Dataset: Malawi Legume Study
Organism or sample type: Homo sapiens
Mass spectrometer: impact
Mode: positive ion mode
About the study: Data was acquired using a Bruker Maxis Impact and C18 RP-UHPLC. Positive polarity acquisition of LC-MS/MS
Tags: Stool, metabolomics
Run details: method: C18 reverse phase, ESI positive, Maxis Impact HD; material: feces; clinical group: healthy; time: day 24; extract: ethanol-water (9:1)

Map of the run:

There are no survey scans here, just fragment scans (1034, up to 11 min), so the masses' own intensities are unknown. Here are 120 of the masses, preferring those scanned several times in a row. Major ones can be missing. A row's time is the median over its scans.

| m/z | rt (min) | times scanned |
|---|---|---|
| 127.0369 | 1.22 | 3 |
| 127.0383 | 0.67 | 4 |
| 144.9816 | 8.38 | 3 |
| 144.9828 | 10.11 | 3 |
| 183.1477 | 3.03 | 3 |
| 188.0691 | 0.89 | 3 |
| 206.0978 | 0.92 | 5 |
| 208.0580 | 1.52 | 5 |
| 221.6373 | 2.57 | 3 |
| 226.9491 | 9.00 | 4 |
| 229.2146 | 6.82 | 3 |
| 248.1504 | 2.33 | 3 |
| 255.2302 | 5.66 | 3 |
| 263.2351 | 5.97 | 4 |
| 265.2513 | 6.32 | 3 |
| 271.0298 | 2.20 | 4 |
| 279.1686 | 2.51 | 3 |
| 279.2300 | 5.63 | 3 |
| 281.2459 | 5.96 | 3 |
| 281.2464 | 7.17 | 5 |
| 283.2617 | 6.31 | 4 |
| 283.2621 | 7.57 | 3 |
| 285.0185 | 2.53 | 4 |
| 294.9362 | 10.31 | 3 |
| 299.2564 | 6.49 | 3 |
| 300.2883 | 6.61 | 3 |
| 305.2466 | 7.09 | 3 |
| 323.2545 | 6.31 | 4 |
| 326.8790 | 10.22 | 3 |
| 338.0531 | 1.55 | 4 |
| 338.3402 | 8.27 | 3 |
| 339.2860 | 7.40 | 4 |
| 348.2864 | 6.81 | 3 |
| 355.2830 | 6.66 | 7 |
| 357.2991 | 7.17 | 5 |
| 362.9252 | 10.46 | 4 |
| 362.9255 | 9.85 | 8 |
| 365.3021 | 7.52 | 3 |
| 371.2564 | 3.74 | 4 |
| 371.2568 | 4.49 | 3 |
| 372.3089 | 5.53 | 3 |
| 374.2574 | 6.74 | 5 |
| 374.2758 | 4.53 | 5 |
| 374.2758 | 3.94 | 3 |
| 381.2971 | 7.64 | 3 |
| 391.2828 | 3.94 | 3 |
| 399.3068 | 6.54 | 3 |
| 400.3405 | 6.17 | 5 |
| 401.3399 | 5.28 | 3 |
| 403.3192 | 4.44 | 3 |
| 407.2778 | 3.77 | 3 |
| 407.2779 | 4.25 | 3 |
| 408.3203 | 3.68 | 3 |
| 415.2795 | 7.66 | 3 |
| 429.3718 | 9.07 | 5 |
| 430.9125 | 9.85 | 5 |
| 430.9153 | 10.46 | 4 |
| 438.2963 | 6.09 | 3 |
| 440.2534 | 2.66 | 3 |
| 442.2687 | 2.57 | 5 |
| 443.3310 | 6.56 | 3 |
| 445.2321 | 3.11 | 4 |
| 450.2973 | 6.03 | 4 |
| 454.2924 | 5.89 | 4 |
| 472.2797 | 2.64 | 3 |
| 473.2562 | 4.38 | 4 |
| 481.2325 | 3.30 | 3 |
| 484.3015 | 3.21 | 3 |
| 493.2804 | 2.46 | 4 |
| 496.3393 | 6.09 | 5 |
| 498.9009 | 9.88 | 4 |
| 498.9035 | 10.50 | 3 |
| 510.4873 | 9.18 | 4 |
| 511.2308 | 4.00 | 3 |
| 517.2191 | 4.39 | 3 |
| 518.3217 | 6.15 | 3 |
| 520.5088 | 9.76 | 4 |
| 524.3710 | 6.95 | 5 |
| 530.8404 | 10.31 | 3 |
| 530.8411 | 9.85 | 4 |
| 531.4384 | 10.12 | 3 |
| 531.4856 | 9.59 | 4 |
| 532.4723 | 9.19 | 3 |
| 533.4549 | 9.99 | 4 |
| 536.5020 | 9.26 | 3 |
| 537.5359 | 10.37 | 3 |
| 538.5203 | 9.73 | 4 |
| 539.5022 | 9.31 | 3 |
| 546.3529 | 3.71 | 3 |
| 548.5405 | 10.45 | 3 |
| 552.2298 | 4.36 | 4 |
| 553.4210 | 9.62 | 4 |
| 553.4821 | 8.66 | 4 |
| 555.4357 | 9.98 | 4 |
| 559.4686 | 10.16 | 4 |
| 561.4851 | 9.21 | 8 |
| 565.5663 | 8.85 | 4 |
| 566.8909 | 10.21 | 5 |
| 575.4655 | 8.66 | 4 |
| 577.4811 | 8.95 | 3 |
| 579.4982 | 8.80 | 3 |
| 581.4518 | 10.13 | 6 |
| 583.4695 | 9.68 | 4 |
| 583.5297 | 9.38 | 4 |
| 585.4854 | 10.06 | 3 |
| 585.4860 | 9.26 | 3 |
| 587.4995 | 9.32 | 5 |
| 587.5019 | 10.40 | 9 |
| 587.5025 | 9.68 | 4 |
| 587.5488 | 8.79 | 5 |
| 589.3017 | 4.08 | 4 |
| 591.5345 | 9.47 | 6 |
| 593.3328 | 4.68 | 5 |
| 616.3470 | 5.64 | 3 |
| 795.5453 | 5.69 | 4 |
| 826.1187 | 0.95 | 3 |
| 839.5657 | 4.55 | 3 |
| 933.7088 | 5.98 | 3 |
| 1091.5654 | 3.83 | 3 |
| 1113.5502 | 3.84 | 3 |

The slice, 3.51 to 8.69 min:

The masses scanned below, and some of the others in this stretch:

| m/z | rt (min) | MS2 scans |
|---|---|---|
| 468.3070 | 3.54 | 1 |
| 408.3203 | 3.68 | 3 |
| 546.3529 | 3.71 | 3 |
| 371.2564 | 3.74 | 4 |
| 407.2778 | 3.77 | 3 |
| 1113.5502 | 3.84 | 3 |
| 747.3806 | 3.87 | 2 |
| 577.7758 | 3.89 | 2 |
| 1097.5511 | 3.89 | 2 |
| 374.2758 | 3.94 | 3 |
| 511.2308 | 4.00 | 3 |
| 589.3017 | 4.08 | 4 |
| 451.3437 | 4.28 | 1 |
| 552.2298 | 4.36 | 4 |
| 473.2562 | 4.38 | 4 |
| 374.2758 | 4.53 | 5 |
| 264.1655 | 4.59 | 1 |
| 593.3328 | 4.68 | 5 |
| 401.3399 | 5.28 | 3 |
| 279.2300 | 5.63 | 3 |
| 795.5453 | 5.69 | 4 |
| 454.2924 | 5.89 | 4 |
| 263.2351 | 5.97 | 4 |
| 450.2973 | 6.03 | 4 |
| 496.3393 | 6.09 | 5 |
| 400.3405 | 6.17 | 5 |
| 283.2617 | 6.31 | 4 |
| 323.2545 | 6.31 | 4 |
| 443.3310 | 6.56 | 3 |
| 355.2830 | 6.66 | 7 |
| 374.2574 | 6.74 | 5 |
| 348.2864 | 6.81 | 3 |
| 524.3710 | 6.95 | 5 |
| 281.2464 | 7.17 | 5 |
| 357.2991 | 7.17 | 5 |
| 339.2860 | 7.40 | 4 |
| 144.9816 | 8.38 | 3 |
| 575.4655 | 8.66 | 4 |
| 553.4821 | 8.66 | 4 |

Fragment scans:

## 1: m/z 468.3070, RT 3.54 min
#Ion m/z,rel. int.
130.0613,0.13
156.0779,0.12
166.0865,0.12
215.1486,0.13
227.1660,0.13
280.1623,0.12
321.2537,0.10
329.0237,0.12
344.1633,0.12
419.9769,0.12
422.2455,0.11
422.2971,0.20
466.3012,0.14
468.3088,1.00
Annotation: Ion formula probably C29H42NO4+. This scan alone may not settle the call.

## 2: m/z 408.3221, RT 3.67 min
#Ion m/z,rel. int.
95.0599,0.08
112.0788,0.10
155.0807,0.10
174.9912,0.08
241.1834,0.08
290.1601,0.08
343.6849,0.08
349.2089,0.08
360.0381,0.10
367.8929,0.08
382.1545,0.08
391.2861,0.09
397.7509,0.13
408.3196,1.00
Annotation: Ion formula probably C23H42N3O3+. This scan alone may not settle the call.

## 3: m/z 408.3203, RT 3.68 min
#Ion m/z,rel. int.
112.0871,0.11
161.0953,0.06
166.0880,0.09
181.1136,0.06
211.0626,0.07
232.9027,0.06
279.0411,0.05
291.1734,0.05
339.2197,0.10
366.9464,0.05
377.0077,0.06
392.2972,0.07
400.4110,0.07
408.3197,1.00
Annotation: Ion formula probably C23H42N3O3+. This scan alone may not settle the call.

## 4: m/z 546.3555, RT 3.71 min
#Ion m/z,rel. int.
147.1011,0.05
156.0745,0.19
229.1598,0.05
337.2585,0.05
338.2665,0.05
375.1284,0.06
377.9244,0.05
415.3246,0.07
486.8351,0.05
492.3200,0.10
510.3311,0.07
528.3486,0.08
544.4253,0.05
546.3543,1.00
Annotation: Ion formula C30H48N3O6+; adduct and structure open. This scan alone may not settle the call.

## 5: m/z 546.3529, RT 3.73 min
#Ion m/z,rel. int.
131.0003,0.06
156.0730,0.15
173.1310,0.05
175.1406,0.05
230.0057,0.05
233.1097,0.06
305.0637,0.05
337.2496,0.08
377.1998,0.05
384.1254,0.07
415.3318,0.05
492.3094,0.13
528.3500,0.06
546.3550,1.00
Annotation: Ion formula probably C30H48N3O6+. This scan alone may not settle the call.

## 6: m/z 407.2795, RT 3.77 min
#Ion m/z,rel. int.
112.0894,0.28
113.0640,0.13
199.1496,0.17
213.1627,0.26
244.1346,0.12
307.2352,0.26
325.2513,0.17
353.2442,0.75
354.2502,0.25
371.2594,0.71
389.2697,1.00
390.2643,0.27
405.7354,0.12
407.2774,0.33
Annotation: Ion formula probably C24H39O5+. Estimated probability 0.73.
Assigned peaks: 213.1627 C16H21+ (C8H18O5 lost); 325.2513 C23H33O+; 353.2442 C24H33O2+ (3 H2O lost); 371.2594 C24H35O3+ (2 H2O lost); 389.2697 C24H37O4+ (H2O lost); 407.2774 C24H39O5+ precursor

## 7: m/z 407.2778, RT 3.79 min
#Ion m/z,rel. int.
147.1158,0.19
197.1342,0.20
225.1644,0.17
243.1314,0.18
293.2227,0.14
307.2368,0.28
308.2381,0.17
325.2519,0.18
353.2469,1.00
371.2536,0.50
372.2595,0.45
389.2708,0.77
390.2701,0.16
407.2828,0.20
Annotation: Ion formula C24H39O5+; adduct and structure open.

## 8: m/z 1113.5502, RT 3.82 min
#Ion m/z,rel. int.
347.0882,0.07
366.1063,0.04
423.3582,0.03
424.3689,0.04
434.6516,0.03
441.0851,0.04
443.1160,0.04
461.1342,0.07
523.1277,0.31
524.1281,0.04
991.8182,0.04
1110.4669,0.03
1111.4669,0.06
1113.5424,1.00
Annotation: Ion formula probably C53H86NaO23+. This scan alone may not settle the call.

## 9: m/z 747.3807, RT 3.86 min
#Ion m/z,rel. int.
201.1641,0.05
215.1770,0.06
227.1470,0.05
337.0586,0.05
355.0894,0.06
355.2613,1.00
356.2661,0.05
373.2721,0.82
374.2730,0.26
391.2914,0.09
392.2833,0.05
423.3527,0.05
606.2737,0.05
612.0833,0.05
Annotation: Ion formula probably C36H59O16+. Estimated probability 0.58.
Assigned peaks: 201.1641 C15H21+; 215.1770 C16H23+; 337.0586 C8H17O14+; 355.2613 C24H35O2+; 373.2721 C24H37O3+

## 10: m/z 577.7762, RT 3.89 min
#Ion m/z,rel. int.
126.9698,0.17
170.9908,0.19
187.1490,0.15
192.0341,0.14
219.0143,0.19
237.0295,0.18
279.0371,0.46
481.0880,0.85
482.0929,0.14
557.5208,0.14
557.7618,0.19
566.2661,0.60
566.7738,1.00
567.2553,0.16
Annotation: No annotation.

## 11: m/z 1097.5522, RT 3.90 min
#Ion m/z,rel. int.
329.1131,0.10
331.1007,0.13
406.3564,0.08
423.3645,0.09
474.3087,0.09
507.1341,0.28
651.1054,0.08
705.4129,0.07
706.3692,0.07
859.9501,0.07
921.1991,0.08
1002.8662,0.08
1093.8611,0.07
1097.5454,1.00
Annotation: Ion formula probably C53H86NaO22+. This scan alone may not settle the call.

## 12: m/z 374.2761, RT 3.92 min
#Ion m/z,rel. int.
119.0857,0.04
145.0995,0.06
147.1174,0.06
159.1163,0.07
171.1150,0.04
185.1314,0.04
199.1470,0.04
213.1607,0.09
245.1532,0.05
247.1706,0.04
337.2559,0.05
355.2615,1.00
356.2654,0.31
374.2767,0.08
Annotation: Small ions: 159.1163 C12H15+, 147.1174 C11H15+.

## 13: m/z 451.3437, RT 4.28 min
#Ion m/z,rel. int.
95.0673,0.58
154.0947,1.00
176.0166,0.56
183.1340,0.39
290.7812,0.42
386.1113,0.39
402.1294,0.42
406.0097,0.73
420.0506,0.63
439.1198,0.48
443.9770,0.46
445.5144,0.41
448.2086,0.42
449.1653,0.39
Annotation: Ion formula probably C27H47O5+. This scan alone may not settle the call.

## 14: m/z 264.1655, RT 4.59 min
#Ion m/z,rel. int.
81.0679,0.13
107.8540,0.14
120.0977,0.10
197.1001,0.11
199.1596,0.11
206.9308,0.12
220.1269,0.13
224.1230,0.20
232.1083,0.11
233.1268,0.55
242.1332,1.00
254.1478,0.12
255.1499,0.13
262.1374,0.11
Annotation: Not annotated.

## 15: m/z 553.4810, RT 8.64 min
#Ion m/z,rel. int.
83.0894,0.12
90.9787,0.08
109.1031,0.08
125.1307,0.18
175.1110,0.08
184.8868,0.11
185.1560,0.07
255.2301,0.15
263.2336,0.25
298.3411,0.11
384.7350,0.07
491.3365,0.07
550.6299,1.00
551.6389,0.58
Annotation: Ion formula probably C34H65O5+. Much of the strong signal is not assigned to this ion.

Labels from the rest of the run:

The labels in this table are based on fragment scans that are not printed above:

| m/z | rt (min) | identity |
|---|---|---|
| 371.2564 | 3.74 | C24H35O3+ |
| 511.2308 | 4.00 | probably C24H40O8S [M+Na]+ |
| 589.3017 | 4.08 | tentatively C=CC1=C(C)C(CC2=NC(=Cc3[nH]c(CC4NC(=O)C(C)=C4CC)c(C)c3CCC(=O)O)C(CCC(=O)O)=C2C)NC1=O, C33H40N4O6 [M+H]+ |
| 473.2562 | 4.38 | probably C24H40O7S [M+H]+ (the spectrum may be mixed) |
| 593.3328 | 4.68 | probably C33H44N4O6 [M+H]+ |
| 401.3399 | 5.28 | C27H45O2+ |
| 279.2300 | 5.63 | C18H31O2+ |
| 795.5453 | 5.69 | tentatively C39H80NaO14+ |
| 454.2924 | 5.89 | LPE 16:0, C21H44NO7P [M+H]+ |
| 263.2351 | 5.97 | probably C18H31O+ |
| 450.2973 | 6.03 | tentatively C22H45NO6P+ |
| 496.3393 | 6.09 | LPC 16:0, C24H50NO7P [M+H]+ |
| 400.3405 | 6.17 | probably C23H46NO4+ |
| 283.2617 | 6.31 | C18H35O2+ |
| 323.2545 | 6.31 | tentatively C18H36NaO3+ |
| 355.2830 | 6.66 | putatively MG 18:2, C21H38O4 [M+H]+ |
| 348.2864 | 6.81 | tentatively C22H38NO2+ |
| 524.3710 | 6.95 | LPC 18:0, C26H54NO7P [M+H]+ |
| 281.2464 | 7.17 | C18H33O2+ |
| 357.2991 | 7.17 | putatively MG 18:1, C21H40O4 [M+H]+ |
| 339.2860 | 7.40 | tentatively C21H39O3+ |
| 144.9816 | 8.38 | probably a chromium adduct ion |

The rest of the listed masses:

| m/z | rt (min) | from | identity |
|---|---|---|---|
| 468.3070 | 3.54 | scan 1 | tentatively C29H42NO4+ |
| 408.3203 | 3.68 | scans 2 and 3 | tentatively C23H42N3O3+ |
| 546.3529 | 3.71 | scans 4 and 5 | probably C30H48N3O6+ |
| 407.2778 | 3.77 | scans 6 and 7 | tentatively C24H39O5+ |
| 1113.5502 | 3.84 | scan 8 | tentatively C53H86NaO23+ |
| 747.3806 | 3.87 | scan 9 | tentatively C36H59O16+ |
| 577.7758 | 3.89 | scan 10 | no label |
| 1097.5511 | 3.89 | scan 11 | tentatively C53H86NaO22+ |
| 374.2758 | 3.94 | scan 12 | no label |
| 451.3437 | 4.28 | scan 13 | tentatively C27H47O5+ |
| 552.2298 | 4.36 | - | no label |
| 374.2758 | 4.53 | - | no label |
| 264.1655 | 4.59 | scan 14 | no label |
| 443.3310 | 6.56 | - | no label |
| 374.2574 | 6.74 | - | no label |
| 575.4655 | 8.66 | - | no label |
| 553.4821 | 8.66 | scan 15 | tentatively C34H65O5+ (the spectrum may be mixed) |